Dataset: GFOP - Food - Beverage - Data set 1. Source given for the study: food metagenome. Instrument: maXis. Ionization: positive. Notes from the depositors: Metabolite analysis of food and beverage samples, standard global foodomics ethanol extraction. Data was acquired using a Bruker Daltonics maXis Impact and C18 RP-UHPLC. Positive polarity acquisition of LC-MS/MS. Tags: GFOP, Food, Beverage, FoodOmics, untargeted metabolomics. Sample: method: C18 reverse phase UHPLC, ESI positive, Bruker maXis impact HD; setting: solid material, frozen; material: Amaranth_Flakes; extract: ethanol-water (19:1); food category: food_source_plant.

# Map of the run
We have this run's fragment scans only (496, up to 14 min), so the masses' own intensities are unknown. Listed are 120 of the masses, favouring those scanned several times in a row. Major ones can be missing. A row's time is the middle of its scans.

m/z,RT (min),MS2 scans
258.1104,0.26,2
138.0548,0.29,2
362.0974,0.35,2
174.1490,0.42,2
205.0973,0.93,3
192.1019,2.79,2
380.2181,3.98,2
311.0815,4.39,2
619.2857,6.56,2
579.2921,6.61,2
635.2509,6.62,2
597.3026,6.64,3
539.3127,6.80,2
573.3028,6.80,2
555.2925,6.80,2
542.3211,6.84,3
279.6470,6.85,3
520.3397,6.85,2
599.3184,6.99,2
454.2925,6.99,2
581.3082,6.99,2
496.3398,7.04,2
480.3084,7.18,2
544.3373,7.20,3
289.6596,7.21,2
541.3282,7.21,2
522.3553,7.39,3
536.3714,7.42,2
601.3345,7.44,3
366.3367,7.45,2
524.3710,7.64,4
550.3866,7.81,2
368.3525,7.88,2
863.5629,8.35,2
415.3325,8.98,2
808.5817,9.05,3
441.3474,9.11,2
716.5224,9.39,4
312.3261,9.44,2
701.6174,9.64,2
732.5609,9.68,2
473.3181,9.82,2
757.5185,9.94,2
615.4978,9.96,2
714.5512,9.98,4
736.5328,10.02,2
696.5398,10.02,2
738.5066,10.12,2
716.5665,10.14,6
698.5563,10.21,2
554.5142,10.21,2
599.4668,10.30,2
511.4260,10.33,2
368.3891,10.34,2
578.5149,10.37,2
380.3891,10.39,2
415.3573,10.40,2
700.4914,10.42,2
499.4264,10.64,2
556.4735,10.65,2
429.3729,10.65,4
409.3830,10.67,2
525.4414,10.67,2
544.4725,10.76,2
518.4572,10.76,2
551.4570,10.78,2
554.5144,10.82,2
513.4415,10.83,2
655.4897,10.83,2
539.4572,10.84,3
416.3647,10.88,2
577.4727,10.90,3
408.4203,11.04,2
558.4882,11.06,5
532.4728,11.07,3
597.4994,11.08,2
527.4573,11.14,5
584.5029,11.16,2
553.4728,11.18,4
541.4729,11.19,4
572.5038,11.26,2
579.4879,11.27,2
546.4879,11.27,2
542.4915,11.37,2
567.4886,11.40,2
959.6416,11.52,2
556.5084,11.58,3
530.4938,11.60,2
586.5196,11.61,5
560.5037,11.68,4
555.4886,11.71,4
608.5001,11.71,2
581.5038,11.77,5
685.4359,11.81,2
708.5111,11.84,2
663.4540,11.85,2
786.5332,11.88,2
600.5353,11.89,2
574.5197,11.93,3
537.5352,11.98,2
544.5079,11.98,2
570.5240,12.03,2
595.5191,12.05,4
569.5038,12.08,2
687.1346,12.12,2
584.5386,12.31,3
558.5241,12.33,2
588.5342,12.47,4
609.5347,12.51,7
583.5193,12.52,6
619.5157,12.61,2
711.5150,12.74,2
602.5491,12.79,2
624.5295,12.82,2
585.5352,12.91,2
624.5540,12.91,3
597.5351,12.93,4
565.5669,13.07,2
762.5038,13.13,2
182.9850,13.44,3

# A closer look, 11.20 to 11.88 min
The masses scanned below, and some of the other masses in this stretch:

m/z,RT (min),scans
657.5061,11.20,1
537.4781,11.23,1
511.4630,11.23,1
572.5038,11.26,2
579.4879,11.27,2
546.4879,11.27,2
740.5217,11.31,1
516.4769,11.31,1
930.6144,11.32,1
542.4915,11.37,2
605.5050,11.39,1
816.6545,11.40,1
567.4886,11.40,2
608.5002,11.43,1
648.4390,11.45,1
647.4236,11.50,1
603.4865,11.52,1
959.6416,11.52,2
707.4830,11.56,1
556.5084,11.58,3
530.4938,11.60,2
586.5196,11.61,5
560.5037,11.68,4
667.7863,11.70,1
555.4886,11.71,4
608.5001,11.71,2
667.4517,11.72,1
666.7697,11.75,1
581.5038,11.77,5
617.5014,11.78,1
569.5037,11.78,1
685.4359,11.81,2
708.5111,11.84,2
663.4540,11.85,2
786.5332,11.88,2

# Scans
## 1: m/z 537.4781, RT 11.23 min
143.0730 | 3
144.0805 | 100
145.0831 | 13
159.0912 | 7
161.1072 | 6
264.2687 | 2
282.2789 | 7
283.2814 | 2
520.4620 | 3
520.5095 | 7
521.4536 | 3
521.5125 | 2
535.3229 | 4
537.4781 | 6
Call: [M+H]+ of FA 26:1 amide of tryptamine, C36H60N2O; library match, given at the level the spectrum supports.
Peak formulas, by exact mass:
537.4781 = C36H61N2O+ (precursor)
282.2789 = C18H36NO+
264.2687 = C18H34N+
161.1072 = C10H13N2+
159.0912 = C10H11N2+
144.0805 = C10H10N+

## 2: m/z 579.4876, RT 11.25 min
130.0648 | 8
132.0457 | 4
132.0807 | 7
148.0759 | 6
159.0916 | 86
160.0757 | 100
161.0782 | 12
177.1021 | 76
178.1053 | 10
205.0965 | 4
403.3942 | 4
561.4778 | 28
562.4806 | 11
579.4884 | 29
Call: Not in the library, but it fragments like FA 26:1 amide of serotonin offset by +26.0157 = +C2H2. Likely C38H62N2O2, observed as [M+H]+. Suggests C2H2 more (two carbons and a double bond).
Peak formulas, by exact mass:
579.4884 = C38H63N2O2+ (precursor)
561.4778 = C38H61N2O+
403.3942 = C28H51O+
177.1021 = C10H13N2O+
160.0757 = C10H10NO+
159.0916 = C10H11N2+
148.0759 = C9H10NO+
132.0807 = C9H10N+
130.0648 = C9H8N+

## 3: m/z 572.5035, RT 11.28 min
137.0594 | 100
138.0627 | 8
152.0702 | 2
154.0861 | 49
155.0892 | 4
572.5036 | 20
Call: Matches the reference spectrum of FA 29:1 amide of dopamine: C37H65NO3, ion [M+H]+. Double-bond position and branching are not determined.
Peak formulas, by exact mass:
572.5036 = C37H66NO3+ (precursor)
154.0861 = C8H12NO2+
152.0702 = C8H10NO2+
137.0594 = C8H9O2+

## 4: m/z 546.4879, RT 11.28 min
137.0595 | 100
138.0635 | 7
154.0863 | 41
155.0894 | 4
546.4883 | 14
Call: C35H63NO3, [M+H]+, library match (level 2). SMILES CCCCCCCCCCCCCCCCCCCCCCCCCCC(=O)NCCc1ccc(O)c(O)c1 Chain isomers are possible.
Peak formulas, by exact mass:
546.4883 = C35H64NO3+ (precursor)
154.0863 = C8H12NO2+
137.0595 = C8H9O2+

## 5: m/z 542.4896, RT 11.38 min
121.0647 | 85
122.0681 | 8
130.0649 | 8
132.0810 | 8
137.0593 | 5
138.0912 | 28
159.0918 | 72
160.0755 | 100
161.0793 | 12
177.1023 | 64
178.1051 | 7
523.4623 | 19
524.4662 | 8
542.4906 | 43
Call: The ion is C34H65NNaO2+. Another ion of the same compound would help confirm this.

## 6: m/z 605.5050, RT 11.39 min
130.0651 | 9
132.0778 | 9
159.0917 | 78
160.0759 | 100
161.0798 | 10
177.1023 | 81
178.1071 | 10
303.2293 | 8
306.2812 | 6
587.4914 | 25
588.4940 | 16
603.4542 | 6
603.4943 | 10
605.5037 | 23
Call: Small ions: 159.0917 C10H11N2+, 130.0651 C9H8N+. Possible markers: 159.0917 (tryptophan immonium).

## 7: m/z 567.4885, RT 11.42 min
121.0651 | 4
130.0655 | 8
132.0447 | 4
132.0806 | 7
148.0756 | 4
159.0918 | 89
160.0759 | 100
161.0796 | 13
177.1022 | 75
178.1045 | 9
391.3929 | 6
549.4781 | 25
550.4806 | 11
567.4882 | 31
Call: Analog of FA 26:1 amide of serotonin; mass difference +14.0157, +CH2. That gives C37H62N2O2 ([M+H]+). Probably one more CH2 (methylated form or homolog); the site is not known.
Peak formulas, by exact mass:
567.4882 = C37H63N2O2+ (precursor)
549.4781 = C37H61N2O+
391.3929 = C27H51O+
177.1022 = C10H13N2O+
160.0759 = C10H10NO+
159.0918 = C10H11N2+
148.0756 = C9H10NO+
132.0806 = C9H10N+
132.0447 = C8H6NO+
130.0655 = C9H8N+

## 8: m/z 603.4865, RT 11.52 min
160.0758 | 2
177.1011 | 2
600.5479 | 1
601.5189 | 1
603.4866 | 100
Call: The ion is C38H64N2NaO2+. Another ion of the same compound would help confirm this.

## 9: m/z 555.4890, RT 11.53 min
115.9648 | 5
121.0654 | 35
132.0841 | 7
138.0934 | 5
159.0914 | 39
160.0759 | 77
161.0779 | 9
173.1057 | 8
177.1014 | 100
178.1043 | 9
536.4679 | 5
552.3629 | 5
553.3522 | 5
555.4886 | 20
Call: [M+H]+ of C36H62N2O2; probably N-[2-(5-hydroxy-1H-indol-3-yl)ethyl]hexacosanamide, CCCCCCCCCCCCCCCCCCCCCCCCCC(=O)NCCc1c[nH]c2ccc(O)cc12 or a near isomer.
Peak formulas, by exact mass:
555.4886 = C36H63N2O2+ (precursor)
177.1014 = C10H13N2O+
160.0759 = C10H10NO+
159.0914 = C10H11N2+
121.0654 = C8H9O+

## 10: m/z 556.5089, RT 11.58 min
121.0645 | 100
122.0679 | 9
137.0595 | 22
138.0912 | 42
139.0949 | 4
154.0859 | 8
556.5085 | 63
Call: The ion is C37H66NO2+. Likely class: Phenols.
Peak formulas, by exact mass:
556.5085 = C37H66NO2+ (precursor)
154.0859 = C8H12NO2+
138.0912 = C8H12NO+
137.0595 = C8H9O2+
121.0645 = C8H9O+

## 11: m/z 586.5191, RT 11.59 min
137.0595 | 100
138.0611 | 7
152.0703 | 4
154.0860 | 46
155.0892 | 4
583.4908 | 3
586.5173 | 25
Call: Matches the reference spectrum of FA 30:1 amide of dopamine: C38H67NO3, ion [M+H]+. Double-bond position and branching are not determined.
Peak formulas, by exact mass:
586.5173 = C38H68NO3+ (precursor)
154.0860 = C8H12NO2+
152.0703 = C8H10NO2+
137.0595 = C8H9O2+

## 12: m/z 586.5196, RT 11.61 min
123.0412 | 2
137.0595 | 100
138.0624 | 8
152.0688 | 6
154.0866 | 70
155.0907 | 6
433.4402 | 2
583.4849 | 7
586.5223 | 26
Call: Lipid FA 30:1 amide of dopamine (C38H67NO3, [M+H]+), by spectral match.
Peak formulas, by exact mass:
586.5223 = C38H68NO3+ (precursor)
433.4402 = C30H57O+
154.0866 = C8H12NO2+
137.0595 = C8H9O2+

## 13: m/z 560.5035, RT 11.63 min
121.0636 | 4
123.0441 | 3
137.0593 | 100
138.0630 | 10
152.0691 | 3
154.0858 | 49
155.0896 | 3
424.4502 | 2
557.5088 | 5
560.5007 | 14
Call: C36H65NO3, [M+H]+, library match (level 2). SMILES CCCCCCCCCCCCCCCCCCCCCCCCCCCC(=O)NCCc1ccc(O)c(O)c1 Chain isomers are possible.
Peak formulas, by exact mass:
560.5007 = C36H66NO3+ (precursor)
424.4502 = C28H58NO+
154.0858 = C8H12NO2+
137.0593 = C8H9O2+
123.0441 = C7H7O2+

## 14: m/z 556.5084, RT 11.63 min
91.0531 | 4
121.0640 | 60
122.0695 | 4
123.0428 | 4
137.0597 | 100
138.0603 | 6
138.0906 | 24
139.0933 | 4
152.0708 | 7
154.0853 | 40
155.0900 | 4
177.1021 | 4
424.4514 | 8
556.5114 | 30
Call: C37H66NO2+; most likely C37H65NO2 as [M+H]+. No structure assigned. Likely class: Phenols.
Peak formulas, by exact mass:
556.5114 = C37H66NO2+ (precursor)
424.4514 = C28H58NO+
154.0853 = C8H12NO2+
152.0708 = C8H10NO2+
138.0906 = C8H12NO+
137.0597 = C8H9O2+
121.0640 = C8H9O+

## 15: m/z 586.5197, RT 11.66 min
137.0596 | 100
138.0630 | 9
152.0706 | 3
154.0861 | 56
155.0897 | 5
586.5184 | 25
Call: C38H67NO3, seen as [M+H]+: FA 30:1 amide of dopamine. The chain is known only by its carbons and double bonds.
Peak formulas, by exact mass:
586.5184 = C38H68NO3+ (precursor)
154.0861 = C8H12NO2+
152.0706 = C8H10NO2+
137.0596 = C8H9O2+

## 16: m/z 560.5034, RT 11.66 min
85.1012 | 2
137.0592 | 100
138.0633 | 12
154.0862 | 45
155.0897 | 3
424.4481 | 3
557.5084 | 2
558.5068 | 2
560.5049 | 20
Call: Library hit: C(CCCCCCCCCCCCCCCCCCCCCCCC)CCC(=O)NCCc1ccc(O)c(O)c1; C36H65NO3; [M+H]+. Chain, branch and double-bond positions are not determined.
Peak formulas, by exact mass:
560.5049 = C36H66NO3+ (precursor)
154.0862 = C8H12NO2+
137.0592 = C8H9O2+

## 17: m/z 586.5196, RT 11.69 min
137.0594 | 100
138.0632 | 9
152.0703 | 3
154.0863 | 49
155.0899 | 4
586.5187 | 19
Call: Lipid FA 30:1 amide of dopamine (C38H67NO3, [M+H]+), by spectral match.
Peak formulas, by exact mass:
586.5187 = C38H68NO3+ (precursor)
154.0863 = C8H12NO2+
152.0703 = C8H10NO2+
137.0594 = C8H9O2+

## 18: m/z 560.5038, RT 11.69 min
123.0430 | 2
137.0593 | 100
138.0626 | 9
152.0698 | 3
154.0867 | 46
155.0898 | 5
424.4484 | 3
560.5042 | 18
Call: [M+H]+ of C36H65NO3; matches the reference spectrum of CCCCCCCCCCCCCCCCCCCCCCCCCCCC(=O)NCCc1ccc(O)c(O)c1. Chain, branch and double-bond positions are not determined.
Peak formulas, by exact mass:
560.5042 = C36H66NO3+ (precursor)
154.0867 = C8H12NO2+
152.0698 = C8H10NO2+
137.0593 = C8H9O2+
123.0430 = C7H7O2+

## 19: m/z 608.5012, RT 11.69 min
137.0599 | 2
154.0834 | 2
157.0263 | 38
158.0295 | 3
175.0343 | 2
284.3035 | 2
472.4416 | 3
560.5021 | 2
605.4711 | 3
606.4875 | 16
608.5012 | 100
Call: Tentatively the lipid FA 30:1 amide of dopamine (C38H67NO3, [M+Na]+). Another ion of the same compound would help confirm this.
Peak formulas, by exact mass:
608.5012 = C38H67NNaO3+ (precursor)
157.0263 = C8H6NaO2+
154.0834 = C6H13NNaO2+
137.0599 = C8H9O2+

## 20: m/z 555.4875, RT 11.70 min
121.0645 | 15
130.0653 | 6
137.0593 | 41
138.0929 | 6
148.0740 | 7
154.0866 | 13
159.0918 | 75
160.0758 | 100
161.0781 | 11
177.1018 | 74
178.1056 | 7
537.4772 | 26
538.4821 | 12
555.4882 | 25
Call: [M+H]+ of C36H62N2O2; probably N-[2-(5-hydroxy-1H-indol-3-yl)ethyl]hexacosanamide, CCCCCCCCCCCCCCCCCCCCCCCCCC(=O)NCCc1c[nH]c2ccc(O)cc12 or a near isomer.
Peak formulas, by exact mass:
555.4882 = C36H63N2O2+ (precursor)
537.4772 = C36H61N2O+
177.1018 = C10H13N2O+
160.0758 = C10H10NO+
159.0918 = C10H11N2+
154.0866 = C8H12NO2+
137.0593 = C8H9O2+
130.0653 = C9H8N+
121.0645 = C8H9O+

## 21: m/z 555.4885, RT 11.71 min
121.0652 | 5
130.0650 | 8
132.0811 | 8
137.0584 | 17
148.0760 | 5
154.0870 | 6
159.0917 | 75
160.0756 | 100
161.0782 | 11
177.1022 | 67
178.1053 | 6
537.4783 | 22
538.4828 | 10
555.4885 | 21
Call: [M+H]+ of C36H62N2O2; probably N-[2-(5-hydroxy-1H-indol-3-yl)ethyl]hexacosanamide, CCCCCCCCCCCCCCCCCCCCCCCCCC(=O)NCCc1c[nH]c2ccc(O)cc12 or a near isomer.
Peak formulas, by exact mass:
555.4885 = C36H63N2O2+ (precursor)
537.4783 = C36H61N2O+
177.1022 = C10H13N2O+
160.0756 = C10H10NO+
159.0917 = C10H11N2+
154.0870 = C8H12NO2+
148.0760 = C9H10NO+
132.0811 = C9H10N+
130.0650 = C9H8N+
121.0652 = C8H9O+

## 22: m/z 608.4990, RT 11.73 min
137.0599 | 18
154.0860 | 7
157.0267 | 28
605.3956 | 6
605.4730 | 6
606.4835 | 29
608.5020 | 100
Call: Tentative composition C38H67NNaO3+. Another ion of the same compound would help confirm this.
Peak formulas, by exact mass:
608.5020 = C38H67NNaO3+ (precursor)
157.0267 = C8H6NaO2+
154.0860 = C8H12NO2+
137.0599 = C8H9O2+

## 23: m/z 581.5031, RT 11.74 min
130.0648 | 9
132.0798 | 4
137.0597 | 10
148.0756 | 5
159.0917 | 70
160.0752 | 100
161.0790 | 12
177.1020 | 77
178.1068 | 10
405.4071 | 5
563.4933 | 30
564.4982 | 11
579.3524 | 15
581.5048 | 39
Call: Level 3: related to FA 26:1 amide of serotonin, with +C2H4 (+28.0313 Da). So [M+H]+ of C38H64N2O2. Probably C2H4 more (chain two carbons longer, or two methyls); the site is not known.
Peak formulas, by exact mass:
581.5048 = C38H65N2O2+ (precursor)
563.4933 = C38H63N2O+
405.4071 = C28H53O+
177.1020 = C10H13N2O+
160.0752 = C10H10NO+
159.0917 = C10H11N2+
148.0756 = C9H10NO+
132.0798 = C9H10N+
130.0648 = C9H8N+

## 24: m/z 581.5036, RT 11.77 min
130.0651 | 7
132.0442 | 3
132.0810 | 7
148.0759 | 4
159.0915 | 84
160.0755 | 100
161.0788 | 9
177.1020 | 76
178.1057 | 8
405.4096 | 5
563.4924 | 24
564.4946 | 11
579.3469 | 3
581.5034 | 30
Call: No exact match. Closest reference: FA 26:1 amide of serotonin ([M+H]+ 553.4728), shifted by +28.0313 (+C2H4). Formula C38H64N2O2, [M+H]+. Suggests C2H4 more (chain two carbons longer, or two methyls).
Peak formulas, by exact mass:
581.5034 = C38H65N2O2+ (precursor)
563.4924 = C38H63N2O+
405.4096 = C28H53O+
177.1020 = C10H13N2O+
160.0755 = C10H10NO+
159.0915 = C10H11N2+
148.0759 = C9H10NO+
132.0810 = C9H10N+
132.0442 = C8H6NO+
130.0651 = C9H8N+

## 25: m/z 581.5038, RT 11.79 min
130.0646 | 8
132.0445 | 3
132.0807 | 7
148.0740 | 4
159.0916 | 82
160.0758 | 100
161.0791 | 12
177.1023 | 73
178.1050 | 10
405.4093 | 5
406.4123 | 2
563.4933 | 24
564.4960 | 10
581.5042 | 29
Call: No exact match. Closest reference: FA 26:1 amide of serotonin ([M+H]+ 553.4728), shifted by +28.0313 (+C2H4). Likely C38H64N2O2, observed as [M+H]+. Probably C2H4 more (chain two carbons longer, or two methyls); the site is not known.
Peak formulas, by exact mass:
581.5042 = C38H65N2O2+ (precursor)
563.4933 = C38H63N2O+
405.4093 = C28H53O+
177.1023 = C10H13N2O+
160.0758 = C10H10NO+
159.0916 = C10H11N2+
132.0807 = C9H10N+
132.0445 = C8H6NO+
130.0646 = C9H8N+

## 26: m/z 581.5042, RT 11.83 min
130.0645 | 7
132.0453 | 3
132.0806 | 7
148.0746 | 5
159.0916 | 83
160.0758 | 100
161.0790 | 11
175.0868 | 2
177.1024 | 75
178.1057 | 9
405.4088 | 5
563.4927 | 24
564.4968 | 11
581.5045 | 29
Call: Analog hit: FA 26:1 amide of serotonin | [M+H]+ | delta +28.0313 | +C2H4. Ion C38H65N2O2+, neutral C38H64N2O2. Probably C2H4 more (chain two carbons longer, or two methyls); the site is not known.
Peak formulas, by exact mass:
581.5045 = C38H65N2O2+ (precursor)
563.4927 = C38H63N2O+
405.4088 = C28H53O+
177.1024 = C10H13N2O+
175.0868 = C10H11N2O+
160.0758 = C10H10NO+
159.0916 = C10H11N2+
148.0746 = C9H10NO+
132.0806 = C9H10N+
130.0645 = C9H8N+

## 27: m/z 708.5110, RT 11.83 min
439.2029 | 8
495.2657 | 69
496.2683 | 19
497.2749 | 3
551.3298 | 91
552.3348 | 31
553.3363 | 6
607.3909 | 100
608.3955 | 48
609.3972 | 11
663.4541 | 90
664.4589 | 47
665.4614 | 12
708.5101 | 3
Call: Ranked ion formulas (unconfirmed): C44H71NO4P+ 0.10. Mass differences fit C2H7N to 663.4541.

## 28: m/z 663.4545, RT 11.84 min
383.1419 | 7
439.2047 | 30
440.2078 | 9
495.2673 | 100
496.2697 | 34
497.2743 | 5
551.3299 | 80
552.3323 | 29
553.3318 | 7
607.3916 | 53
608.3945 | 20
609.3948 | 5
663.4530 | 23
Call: Tris(2,4-di-tert-butylphenyl)phosphate, C42H63O4P, [M+H]+, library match (level 2). SMILES CC(C)(C)c1ccc(OP(=O)(Oc2ccc(C(C)(C)C)cc2C(C)(C)C)Oc2ccc(C(C)(C)C)cc2C(C)(C)C)c(C(C)(C)C)c1 Regioisomers cannot be ruled out by MS2.
Peak formulas, by exact mass:
663.4530 = C42H64O4P+ (precursor)
607.3916 = C38H56O4P+
551.3299 = C34H48O4P+
495.2673 = C30H40O4P+
439.2047 = C26H32O4P+
383.1419 = C22H24O4P+

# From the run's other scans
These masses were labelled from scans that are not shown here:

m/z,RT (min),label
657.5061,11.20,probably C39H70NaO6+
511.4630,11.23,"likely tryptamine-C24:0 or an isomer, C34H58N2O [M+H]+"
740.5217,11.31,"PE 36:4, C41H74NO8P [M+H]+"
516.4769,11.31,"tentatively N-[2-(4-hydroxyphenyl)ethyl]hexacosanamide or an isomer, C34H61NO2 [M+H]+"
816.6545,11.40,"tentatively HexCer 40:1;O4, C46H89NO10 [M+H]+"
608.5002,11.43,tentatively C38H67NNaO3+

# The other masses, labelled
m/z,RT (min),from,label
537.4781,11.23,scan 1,"putatively FA 26:1 amide of tryptamine, C36H60N2O [M+H]+"
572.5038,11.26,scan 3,"putatively FA 29:1 amide of dopamine, C37H65NO3 [M+H]+"
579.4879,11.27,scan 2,probably C38H62N2O2 [M+H]+
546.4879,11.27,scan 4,"putatively CCCCCCCCCCCCCCCCCCCCCCCCCCC(=O)NCCc1ccc(O)c(O)c1 or an isomer, C35H63NO3 [M+H]+"
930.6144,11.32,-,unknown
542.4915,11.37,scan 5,probably C34H65NNaO2+
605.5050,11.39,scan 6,unknown
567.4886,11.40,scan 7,probably C37H62N2O2 [M+H]+
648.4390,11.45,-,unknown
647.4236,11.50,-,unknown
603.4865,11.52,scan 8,probably C38H64N2NaO2+
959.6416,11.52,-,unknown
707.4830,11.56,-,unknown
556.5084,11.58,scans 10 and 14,probably C37H65NO2 [M+H]+
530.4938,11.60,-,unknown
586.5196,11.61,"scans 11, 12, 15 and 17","putatively FA 30:1 amide of dopamine, C38H67NO3 [M+H]+"
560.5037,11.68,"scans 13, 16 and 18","putatively CCCCCCCCCCCCCCCCCCCCCCCCCCCC(=O)NCCc1ccc(O)c(O)c1 or an isomer, C36H65NO3 [M+H]+"
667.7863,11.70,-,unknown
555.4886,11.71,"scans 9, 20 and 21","likely N-[2-(5-hydroxy-1H-indol-3-yl)ethyl]hexacosanamide or an isomer, C36H62N2O2 [M+H]+"
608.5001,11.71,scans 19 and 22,"tentatively FA 30:1 amide of dopamine, C38H67NO3 [M+Na]+"
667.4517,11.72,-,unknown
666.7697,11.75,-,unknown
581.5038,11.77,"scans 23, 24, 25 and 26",probably C38H64N2O2 [M+H]+
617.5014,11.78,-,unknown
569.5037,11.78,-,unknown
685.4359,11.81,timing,"probably [M+Na]+ of the molecule that gives 663.4540 (putatively Tris(2,4-di-tert-butylphenyl)phosphate), usually a lab contaminant"
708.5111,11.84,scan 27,unknown
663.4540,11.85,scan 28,"putatively Tris(2,4-di-tert-butylphenyl)phosphate, C42H63O4P [M+H]+, usually a lab contaminant"
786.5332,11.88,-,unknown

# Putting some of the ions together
- At 11.85 min, 2 masses probably come from one molecule, putatively Tris(2,4-di-tert-butylphenyl)phosphate (C42H63O4P), usually a lab contaminant: 663.4540 [M+H]+ and 685.4359 [M+Na]+.